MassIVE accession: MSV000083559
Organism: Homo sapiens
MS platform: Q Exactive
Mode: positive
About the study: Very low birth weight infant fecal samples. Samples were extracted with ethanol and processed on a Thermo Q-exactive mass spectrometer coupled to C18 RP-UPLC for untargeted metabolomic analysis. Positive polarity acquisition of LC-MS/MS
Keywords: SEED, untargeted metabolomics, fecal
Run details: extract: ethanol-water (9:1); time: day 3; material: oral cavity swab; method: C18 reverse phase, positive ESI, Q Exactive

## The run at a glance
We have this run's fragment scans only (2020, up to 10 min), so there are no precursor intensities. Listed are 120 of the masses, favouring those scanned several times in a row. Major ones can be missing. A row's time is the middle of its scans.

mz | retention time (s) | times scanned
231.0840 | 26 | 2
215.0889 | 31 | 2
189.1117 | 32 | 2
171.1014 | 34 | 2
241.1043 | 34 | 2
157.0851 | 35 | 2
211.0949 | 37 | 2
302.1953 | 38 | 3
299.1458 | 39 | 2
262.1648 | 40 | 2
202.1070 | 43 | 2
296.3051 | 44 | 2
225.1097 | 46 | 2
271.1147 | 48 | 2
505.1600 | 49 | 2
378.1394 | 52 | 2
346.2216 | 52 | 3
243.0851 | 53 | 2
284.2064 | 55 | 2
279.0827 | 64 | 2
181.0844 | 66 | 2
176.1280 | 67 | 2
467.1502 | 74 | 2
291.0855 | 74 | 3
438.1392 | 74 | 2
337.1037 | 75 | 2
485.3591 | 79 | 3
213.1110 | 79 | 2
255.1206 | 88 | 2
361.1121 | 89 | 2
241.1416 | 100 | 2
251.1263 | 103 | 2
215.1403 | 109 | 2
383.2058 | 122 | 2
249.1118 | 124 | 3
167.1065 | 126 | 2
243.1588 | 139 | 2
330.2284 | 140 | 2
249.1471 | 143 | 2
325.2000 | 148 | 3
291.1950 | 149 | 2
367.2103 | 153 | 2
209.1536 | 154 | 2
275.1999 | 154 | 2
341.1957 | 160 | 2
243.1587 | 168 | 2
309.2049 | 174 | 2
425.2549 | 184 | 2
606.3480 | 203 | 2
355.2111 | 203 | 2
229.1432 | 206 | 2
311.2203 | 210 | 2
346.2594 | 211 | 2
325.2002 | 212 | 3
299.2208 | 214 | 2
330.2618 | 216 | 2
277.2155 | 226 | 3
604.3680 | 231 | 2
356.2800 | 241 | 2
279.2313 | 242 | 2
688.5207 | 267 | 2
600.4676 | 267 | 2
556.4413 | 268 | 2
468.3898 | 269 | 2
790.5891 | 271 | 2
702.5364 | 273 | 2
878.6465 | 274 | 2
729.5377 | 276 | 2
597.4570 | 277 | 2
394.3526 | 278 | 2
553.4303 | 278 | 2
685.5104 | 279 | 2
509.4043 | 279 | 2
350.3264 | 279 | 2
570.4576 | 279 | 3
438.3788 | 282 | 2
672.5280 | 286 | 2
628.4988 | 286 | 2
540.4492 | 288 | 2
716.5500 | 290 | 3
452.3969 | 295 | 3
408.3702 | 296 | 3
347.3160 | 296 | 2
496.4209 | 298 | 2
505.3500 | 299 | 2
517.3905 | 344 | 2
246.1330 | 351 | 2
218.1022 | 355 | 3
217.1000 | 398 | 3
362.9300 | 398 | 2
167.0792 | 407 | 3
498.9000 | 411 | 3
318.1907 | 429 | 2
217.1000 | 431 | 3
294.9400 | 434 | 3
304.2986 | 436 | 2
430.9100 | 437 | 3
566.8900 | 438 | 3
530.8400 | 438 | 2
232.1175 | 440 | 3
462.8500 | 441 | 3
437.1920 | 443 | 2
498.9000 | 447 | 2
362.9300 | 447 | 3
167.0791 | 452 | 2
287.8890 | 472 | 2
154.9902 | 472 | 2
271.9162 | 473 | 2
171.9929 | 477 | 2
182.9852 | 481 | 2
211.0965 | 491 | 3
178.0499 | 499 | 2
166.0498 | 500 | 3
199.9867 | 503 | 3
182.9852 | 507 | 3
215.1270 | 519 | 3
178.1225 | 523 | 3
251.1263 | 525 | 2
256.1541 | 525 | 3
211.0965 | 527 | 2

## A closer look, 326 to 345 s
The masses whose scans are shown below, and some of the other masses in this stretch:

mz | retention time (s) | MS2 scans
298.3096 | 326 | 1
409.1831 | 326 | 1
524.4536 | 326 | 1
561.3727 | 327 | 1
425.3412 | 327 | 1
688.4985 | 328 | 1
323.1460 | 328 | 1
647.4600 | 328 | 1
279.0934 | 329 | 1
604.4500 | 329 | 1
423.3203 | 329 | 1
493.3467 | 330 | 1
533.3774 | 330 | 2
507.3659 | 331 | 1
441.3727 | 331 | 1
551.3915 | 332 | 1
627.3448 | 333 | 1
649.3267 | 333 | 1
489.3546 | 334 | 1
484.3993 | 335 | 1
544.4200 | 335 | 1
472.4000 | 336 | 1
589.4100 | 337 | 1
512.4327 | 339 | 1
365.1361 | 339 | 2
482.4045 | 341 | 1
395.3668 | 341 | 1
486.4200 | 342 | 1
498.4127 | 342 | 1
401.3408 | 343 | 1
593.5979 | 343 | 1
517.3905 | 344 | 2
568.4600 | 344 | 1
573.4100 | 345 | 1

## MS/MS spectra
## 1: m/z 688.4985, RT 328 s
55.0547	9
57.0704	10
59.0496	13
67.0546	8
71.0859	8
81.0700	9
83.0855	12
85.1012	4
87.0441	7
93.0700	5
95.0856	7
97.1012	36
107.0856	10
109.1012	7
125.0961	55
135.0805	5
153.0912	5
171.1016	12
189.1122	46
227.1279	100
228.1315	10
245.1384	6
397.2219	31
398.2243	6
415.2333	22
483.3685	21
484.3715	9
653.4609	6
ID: Best ion formula, uncertain: C37H70NO10+.
Peak assignments: 653.4609 = C37H65O9+ (loss of H2O + NH3) | 483.3685 = C28H51O6+ | 415.2333 = C21H35O8+ | 245.1384 = C12H21O5+ | 227.1279 = C12H19O4+ | 189.1122 = C9H17O4+ | 171.1016 = C9H15O3+ | 153.0912 = C9H13O2+ | 109.1012 = C8H13+ | 107.0856 = C8H11+ | 97.1012 = C7H13+ | 95.0856 = C7H11+ | 93.0700 = C7H9+ | 87.0441 = C4H7O2+ | 85.1012 = C6H13+ | 83.0855 = C6H11+ | 81.0700 = C6H9+ | 71.0859 = C5H11+ | 67.0546 = C5H7+ | 59.0496 = C3H7O+ | 57.0704 = C4H9+ | 55.0547 = C4H7+

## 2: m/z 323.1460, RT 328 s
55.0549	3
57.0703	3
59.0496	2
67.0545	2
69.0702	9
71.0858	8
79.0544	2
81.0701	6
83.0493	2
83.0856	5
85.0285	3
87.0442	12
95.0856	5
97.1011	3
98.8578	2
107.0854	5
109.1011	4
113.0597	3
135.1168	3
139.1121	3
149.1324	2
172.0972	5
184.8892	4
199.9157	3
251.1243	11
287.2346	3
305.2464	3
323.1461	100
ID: Best ion formula, uncertain: C15H24NaO6+. Confidence 0.60.
Peak assignments: 323.1461 = C15H24NaO6+ (precursor) | 251.1243 = C12H20NaO4+ (loss of C3H4O2) | 149.1324 = C11H17+ (loss of C4H7NaO6) | 139.1121 = C9H15O+ (loss of C6H9NaO5) | 135.1168 = C10H15+ (loss of C5H9NaO6) | 113.0597 = C6H9O2+ | 109.1011 = C8H13+ | 107.0854 = C8H11+ | 97.1011 = C7H13+ | 95.0856 = C7H11+ | 87.0442 = C4H7O2+ | 85.0285 = C4H5O2+ | 83.0856 = C6H11+ | 83.0493 = C5H7O+ | 81.0701 = C6H9+ | 79.0544 = C6H7+ | 71.0858 = C5H11+ | 69.0702 = C5H9+ | 67.0545 = C5H7+ | 59.0496 = C3H7O+ | 57.0703 = C4H9+ | 55.0549 = C4H7+

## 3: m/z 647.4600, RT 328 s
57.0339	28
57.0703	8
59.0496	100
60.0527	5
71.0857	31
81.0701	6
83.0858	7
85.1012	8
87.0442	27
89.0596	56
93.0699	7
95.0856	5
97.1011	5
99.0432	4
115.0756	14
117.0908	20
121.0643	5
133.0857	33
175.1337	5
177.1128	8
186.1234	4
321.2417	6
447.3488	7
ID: Fragments with one fitting formula: 115.0756 C6H11O2+, 95.0856 C7H11+, 93.0699 C7H9+, 89.0596 C4H9O2+, 87.0442 C4H7O2+, 85.1012 C6H13+, 83.0858 C6H11+, 81.0701 C6H9+, 71.0857 C5H11+, 59.0496 C3H7O+, 57.0703 C4H9+, 57.0339 C3H5O+. Often a marker: 89.0596 (polyethylene glycol unit); isomers are possible.

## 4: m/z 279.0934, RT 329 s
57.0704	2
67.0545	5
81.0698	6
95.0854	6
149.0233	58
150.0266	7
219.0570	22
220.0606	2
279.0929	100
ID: Best ion formula, uncertain: C18H16OP+.

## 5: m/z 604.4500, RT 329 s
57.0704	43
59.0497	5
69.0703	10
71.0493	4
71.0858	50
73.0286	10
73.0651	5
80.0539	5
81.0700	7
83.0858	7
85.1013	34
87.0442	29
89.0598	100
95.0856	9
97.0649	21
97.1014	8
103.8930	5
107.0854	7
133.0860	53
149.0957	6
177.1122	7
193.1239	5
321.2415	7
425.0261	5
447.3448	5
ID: Fragments with one fitting formula: 107.0854 C8H11+, 97.1014 C7H13+, 95.0856 C7H11+, 89.0598 C4H9O2+, 87.0442 C4H7O2+, 85.1013 C6H13+, 83.0858 C6H11+, 81.0700 C6H9+, 73.0286 C3H5O2+, 71.0858 C5H11+, 69.0703 C5H9+, 59.0497 C3H7O+, 57.0704 C4H9+. Often a marker: 89.0598 (polyethylene glycol unit); isomers are possible.

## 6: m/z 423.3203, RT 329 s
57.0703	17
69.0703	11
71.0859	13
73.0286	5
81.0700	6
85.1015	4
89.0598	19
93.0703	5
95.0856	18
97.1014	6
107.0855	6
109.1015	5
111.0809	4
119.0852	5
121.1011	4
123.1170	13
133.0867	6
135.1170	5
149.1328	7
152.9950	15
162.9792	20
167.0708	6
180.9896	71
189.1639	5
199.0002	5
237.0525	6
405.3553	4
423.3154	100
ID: Fragments with one fitting formula: 149.1328 C11H17+, 135.1170 C10H15+, 133.0867 C6H13O3+, 123.1170 C9H15+, 119.0852 C9H11+, 111.0809 C7H11O+, 109.1015 C8H13+, 107.0855 C8H11+, 97.1014 C7H13+, 95.0856 C7H11+, 93.0703 C7H9+, 89.0598 C4H9O2+, 85.1015 C6H13+, 81.0700 C6H9+, 73.0286 C3H5O2+, 71.0859 C5H11+, 69.0703 C5H9+, 57.0703 C4H9+. Often a marker: 89.0598 (polyethylene glycol unit); isomers are possible.

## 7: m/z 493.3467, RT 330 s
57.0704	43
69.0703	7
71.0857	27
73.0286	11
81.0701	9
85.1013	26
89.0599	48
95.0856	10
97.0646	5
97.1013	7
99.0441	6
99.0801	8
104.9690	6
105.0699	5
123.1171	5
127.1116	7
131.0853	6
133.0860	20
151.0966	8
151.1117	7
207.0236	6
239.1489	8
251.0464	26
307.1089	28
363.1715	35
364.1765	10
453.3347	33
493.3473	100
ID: Fragments with one fitting formula: 131.0853 C10H11+, 123.1171 C9H15+, 105.0699 C8H9+, 97.1013 C7H13+, 95.0856 C7H11+, 89.0599 C4H9O2+, 85.1013 C6H13+, 81.0701 C6H9+, 73.0286 C3H5O2+, 71.0857 C5H11+, 69.0703 C5H9+, 57.0704 C4H9+. Often a marker: 89.0599 (polyethylene glycol unit); isomers are possible.

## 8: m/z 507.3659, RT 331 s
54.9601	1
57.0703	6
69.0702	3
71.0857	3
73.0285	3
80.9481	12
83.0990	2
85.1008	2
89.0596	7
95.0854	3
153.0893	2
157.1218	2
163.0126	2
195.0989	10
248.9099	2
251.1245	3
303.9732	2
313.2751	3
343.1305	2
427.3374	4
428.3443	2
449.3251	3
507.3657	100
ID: Best ion formula, uncertain: C28H52NaO6+. This scan alone may not settle the call. Confidence 0.82.
Peak assignments: 507.3657 = C28H52NaO6+ (precursor) | 427.3374 = C23H48NaO5+ (loss of C5H4O) | 313.2751 = C19H37O3+ (loss of C9H15NaO3) | 251.1245 = C12H20NaO4+ | 195.0989 = C9H16NaO3+ | 157.1218 = C9H17O2+ | 153.0893 = C7H14NaO2+ | 95.0854 = C7H11+ | 85.1008 = C6H13+ | 73.0285 = C3H5O2+ | 71.0857 = C5H11+ | 69.0702 = C5H9+ | 57.0703 = C4H9+

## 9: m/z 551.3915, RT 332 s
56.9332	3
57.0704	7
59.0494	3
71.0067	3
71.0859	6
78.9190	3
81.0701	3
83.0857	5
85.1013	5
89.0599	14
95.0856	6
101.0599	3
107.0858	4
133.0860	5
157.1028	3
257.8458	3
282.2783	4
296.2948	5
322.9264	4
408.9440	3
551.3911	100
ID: Best ion formula, uncertain: C30H56NaO7+. This ion alone may not settle the call. Confidence 0.50.
Peak assignments: 551.3911 = C30H56NaO7+ (precursor) | 107.0858 = C8H11+ | 101.0599 = C5H9O2+ | 95.0856 = C7H11+ | 85.1013 = C6H13+ | 83.0857 = C6H11+ | 81.0701 = C6H9+ | 71.0859 = C5H11+ | 59.0494 = C3H7O+ | 57.0704 = C4H9+

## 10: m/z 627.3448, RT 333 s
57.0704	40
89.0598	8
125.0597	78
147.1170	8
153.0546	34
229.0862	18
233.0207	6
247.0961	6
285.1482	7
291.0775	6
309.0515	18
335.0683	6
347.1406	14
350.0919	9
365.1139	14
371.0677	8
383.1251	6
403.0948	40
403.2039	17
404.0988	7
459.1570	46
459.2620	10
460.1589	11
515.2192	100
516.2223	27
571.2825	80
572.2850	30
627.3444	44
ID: Ion C36H52O7P+, likely [M+H]+ of C36H51O7P; structure open. Confidence 0.79.
Peak assignments: 627.3444 = C36H52O7P+ (precursor) | 571.2825 = C32H44O7P+ (loss of C4H8) | 515.2192 = C28H36O7P+ (loss of C8H16) | 459.1570 = C24H28O7P+ (loss of C12H24) | 403.2039 = C23H32O4P+ | 403.0948 = C20H20O7P+ | 383.1251 = C18H24O7P+ | 371.0677 = C19H16O6P+ | 365.1139 = C18H22O6P+ | 347.1406 = C19H24O4P+ | 309.0515 = C14H14O6P+ | 291.0775 = C15H16O4P+ | 285.1482 = C18H21O3+ | 247.0961 = C14H15O4+ | 233.0207 = C8H10O6P+ | 229.0862 = C14H13O3+ | 153.0546 = C8H9O3+ | 147.1170 = C11H15+ | 125.0597 = C7H9O2+ | 57.0704 = C4H9+

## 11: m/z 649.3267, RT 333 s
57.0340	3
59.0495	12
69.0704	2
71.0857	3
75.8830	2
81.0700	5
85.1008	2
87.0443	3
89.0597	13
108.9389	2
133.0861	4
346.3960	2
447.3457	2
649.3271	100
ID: Comes out with scan 10, and together they fit one molecule, C36H51O7P, as [M+H]+ there and [M+Na]+ here. That would make the ion C36H51NaO7P+.
Peak assignments: 649.3271 = C36H51NaO7P+ (precursor) | 87.0443 = C4H7O2+ | 85.1008 = C6H13+ | 81.0700 = C6H9+ | 71.0857 = C5H11+ | 69.0704 = C5H9+ | 59.0495 = C3H7O+ | 57.0340 = C3H5O+

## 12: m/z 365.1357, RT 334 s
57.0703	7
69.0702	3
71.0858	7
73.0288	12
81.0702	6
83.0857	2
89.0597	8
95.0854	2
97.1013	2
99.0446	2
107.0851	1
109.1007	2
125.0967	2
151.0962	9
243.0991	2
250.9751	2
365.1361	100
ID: Tentatively Di(propylene glycol) dibenzoate, CC(COCC(C)OC(=O)c1ccccc1)OC(=O)c1ccccc1 (C20H22O5, [M+Na]+). This ion alone may not settle the call. Confidence 0.52.
Peak assignments: 365.1361 = C20H22NaO5+ (precursor) | 243.0991 = C13H16NaO3+ (loss of C7H6O2) | 151.0962 = C6H15O4+ | 109.1007 = C8H13+ | 107.0851 = C8H11+ | 99.0446 = C5H7O2+ | 97.1013 = C7H13+ | 95.0854 = C7H11+ | 83.0857 = C6H11+ | 81.0702 = C6H9+ | 73.0288 = C3H5O2+ | 71.0858 = C5H11+ | 69.0702 = C5H9+ | 57.0703 = C4H9+

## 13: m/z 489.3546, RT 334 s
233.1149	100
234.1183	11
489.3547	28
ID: Ion C28H50NaO5+, likely [M+Na]+ of C28H50O5; structure open. Confidence 0.89.
Peak assignments: 489.3547 = C28H50NaO5+ (precursor) | 233.1149 = C12H18NaO3+

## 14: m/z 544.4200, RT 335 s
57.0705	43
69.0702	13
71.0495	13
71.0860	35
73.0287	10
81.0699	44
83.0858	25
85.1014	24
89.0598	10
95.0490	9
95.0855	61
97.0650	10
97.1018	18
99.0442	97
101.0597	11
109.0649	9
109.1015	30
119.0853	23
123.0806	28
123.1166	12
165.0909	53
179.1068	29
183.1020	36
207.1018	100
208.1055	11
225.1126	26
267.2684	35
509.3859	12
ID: Ion C30H58NO7+, likely [M+NH4]+ of C30H54O7; structure open. Confidence 0.83.
Peak assignments: 509.3859 = C30H53O6+ (loss of H2O + NH3) | 267.2684 = C18H35O+ | 225.1126 = C12H17O4+ | 207.1018 = C12H15O3+ | 183.1020 = C10H15O3+ | 179.1068 = C11H15O2+ | 165.0909 = C10H13O2+ | 123.1166 = C9H15+ | 119.0853 = C9H11+ | 109.1015 = C8H13+ | 109.0649 = C7H9O+ | 101.0597 = C5H9O2+ | 99.0442 = C5H7O2+ | 97.1018 = C7H13+ | 97.0650 = C6H9O+ | 95.0855 = C7H11+ | 95.0490 = C6H7O+ | 85.1014 = C6H13+ | 83.0858 = C6H11+ | 81.0699 = C6H9+ | 73.0287 = C3H5O2+ | 71.0860 = C5H11+ | 71.0495 = C4H7O+ | 69.0702 = C5H9+ | 57.0705 = C4H9+

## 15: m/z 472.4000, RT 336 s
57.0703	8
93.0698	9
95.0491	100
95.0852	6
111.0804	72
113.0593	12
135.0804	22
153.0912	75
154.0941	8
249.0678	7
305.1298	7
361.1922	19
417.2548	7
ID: Ion C27H54NO5+, likely [M+NH4]+ of C27H50O5; structure open. This scan alone may not settle the call. Confidence 0.71.
Peak assignments: 153.0912 = C9H13O2+ | 113.0593 = C6H9O2+ | 111.0804 = C7H11O+ | 95.0852 = C7H11+ | 95.0491 = C6H7O+ | 93.0698 = C7H9+ | 57.0703 = C4H9+

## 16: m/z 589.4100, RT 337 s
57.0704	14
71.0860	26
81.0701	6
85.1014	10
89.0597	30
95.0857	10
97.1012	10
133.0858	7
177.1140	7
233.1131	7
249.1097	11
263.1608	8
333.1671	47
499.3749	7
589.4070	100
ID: Best ion formula, uncertain: C33H58NaO7+. This scan alone may not settle the call. Confidence 0.65.
Peak assignments: 589.4070 = C33H58NaO7+ (precursor) | 499.3749 = C30H52NaO4+ (loss of C3H6O3) | 333.1671 = C17H26NaO5+ | 263.1608 = C14H24NaO3+ | 249.1097 = C12H18NaO4+ | 97.1012 = C7H13+ | 95.0857 = C7H11+ | 85.1014 = C6H13+ | 81.0701 = C6H9+ | 71.0860 = C5H11+ | 57.0704 = C4H9+

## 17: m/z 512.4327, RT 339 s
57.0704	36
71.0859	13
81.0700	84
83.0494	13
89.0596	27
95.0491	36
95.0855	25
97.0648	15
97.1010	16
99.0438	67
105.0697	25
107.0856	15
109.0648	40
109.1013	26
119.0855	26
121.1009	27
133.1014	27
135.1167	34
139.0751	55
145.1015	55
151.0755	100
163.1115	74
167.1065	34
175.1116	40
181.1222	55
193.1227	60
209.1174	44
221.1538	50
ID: Ion C30H58NO5+, likely [M+NH4]+ of C30H54O5; structure open. Confidence 0.77.
Peak assignments: 221.1538 = C14H21O2+ | 209.1174 = C12H17O3+ | 193.1227 = C12H17O2+ | 181.1222 = C11H17O2+ | 175.1116 = C12H15O+ | 167.1065 = C10H15O2+ | 163.1115 = C11H15O+ | 151.0755 = C9H11O2+ | 145.1015 = C11H13+ | 139.0751 = C8H11O2+ | 135.1167 = C10H15+ | 133.1014 = C10H13+ | 119.0855 = C9H11+ | 109.1013 = C8H13+ | 109.0648 = C7H9O+ | 107.0856 = C8H11+ | 105.0697 = C8H9+ | 99.0438 = C5H7O2+ | 97.1010 = C7H13+ | 97.0648 = C6H9O+ | 95.0855 = C7H11+ | 95.0491 = C6H7O+ | 83.0494 = C5H7O+ | 81.0700 = C6H9+ | 71.0859 = C5H11+ | 57.0704 = C4H9+

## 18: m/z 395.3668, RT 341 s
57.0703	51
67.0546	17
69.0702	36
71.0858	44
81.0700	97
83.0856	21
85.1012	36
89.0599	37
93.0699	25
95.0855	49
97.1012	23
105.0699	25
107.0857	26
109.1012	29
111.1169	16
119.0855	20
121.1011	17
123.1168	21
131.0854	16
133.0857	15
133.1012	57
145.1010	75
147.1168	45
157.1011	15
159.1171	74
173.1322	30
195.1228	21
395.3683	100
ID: Ion C29H47+, likely [M+H-2H2O]+ of C29H50O2; structure open. Confidence 0.86. Class: Steroids and steroid derivatives.
Peak assignments: 395.3683 = C29H47+ (precursor) | 173.1322 = C13H17+ | 159.1171 = C12H15+ | 157.1011 = C12H13+ | 147.1168 = C11H15+ | 145.1010 = C11H13+ | 133.1012 = C10H13+ | 131.0854 = C10H11+ | 123.1168 = C9H15+ | 119.0855 = C9H11+ | 111.1169 = C8H15+ | 109.1012 = C8H13+ | 107.0857 = C8H11+ | 105.0699 = C8H9+ | 97.1012 = C7H13+ | 95.0855 = C7H11+ | 93.0699 = C7H9+ | 85.1012 = C6H13+ | 83.0856 = C6H11+ | 81.0700 = C6H9+ | 71.0858 = C5H11+ | 69.0702 = C5H9+ | 67.0546 = C5H7+ | 57.0703 = C4H9+

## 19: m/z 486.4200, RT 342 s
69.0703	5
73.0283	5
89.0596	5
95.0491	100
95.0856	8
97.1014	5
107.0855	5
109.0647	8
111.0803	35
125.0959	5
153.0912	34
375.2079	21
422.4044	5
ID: Fragments with one fitting formula: 107.0855 C8H11+, 95.0856 C7H11+, 89.0596 C4H9O2+, 69.0703 C5H9+.

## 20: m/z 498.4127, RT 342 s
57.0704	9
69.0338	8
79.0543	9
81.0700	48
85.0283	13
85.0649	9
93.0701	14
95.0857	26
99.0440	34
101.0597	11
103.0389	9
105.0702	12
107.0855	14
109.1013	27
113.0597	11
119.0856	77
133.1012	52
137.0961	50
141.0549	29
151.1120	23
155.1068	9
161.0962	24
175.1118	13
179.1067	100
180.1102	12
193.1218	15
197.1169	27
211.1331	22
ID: Candidate ion formulas, none certain: C29H56NO5+ 0.53. If C29H56NO5+: assigned ions: 211.1331 C12H19O3+, 197.1169 C11H17O3+, 193.1218 C12H17O2+, 179.1067 C11H15O2+, 175.1118 C12H15O+, 161.0962 C11H13O+, 155.1068 C9H15O2+, 151.1120 C10H15O+, 141.0549 C7H9O3+, 137.0961 C9H13O+, 133.1012 C10H13+, 119.0856 C9H11+, 113.0597 C6H9O2+, 109.1013 C8H13+, 107.0855 C8H11+, 105.0702 C8H9+, 103.0389 C4H7O3+, 101.0597 C5H9O2+, 99.0440 C5H7O2+, 95.0857 C7H11+, 93.0701 C7H9+, 85.0649 C5H9O+, 85.0283 C4H5O2+, 81.0700 C6H9+, 79.0543 C6H7+, 69.0338 C4H5O+, 57.0704 C4H9+.

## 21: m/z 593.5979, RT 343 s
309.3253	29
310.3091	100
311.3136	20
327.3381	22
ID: [M+H]+ of C38H76N2O2; probably CCCCCCCCCCCCCCCCCC(=O)NCCNC(=O)CCCCCCCCCCCCCCCCC or a near isomer. Confidence 0.75. Class: Fatty Acyls.
Peak assignments: 327.3381 = C20H43N2O+ | 310.3091 = C20H40NO+ | 309.3253 = C20H41N2+

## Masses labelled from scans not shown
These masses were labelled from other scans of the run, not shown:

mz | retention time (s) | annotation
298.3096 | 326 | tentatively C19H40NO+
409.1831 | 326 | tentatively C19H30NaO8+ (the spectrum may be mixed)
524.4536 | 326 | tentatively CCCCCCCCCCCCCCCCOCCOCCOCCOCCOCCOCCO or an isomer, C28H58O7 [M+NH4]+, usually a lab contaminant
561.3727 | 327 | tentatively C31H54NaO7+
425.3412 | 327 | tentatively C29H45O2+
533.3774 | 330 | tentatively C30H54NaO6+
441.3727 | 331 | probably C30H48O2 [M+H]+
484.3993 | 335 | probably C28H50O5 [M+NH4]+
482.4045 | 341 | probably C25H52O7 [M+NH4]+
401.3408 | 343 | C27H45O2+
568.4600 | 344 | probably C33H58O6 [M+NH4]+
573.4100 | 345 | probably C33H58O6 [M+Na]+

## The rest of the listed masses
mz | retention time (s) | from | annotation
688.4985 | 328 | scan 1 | tentatively C37H70NO10+
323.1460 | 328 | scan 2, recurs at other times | tentatively C15H24NaO6+ (perhaps background, or a peak's tail)
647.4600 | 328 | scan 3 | unknown
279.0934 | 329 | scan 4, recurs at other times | tentatively C18H16OP+ (perhaps background, or a peak's tail)
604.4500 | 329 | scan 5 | unknown
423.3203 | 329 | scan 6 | unknown
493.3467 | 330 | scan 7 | unknown
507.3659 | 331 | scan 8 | tentatively C28H52NaO6+
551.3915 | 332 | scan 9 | tentatively C30H56NaO7+
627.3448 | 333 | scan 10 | probably C36H51O7P [M+H]+
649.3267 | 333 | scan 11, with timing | probably [M+Na]+ of the molecule that gives 627.3448 (C36H51O7P)
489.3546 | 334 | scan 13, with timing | probably [M+Na]+ of the molecule that gives 484.3993 (C28H50O5)
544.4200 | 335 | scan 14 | probably C30H54O7 [M+NH4]+
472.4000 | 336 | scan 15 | probably C27H50O5 [M+NH4]+
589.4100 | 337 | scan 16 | tentatively C33H58NaO7+
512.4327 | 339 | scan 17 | probably C30H54O5 [M+NH4]+
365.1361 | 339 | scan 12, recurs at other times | tentatively Di(propylene glycol) dibenzoate, C20H22O5 [M+Na]+, usually a lab contaminant (perhaps background, or a peak's tail)
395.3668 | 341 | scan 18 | probably C29H50O2 [M+H-2H2O]+
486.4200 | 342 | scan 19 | unknown
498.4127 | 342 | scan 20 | unknown
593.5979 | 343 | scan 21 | likely CCCCCCCCCCCCCCCCCC(=O)NCCNC(=O)CCCCCCCCCCCCCCCCC or an isomer, C38H76N2O2 [M+H]+, usually a lab contaminant
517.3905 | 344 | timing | probably [M+Na]+ of the molecule that gives 512.4327 (C30H54O5)

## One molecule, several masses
- At 333 s, 2 masses probably come from one molecule, C36H51O7P: 627.3448 [M+H]+ and 649.3267 [M+Na]+.
- At 335 s, 2 masses probably come from one molecule, C28H50O5: 484.3993 [M+NH4]+ and 489.3546 [M+Na]+.
- At 339 s, 2 masses probably come from one molecule, C30H54O5: 512.4327 [M+NH4]+ and 517.3905 [M+Na]+.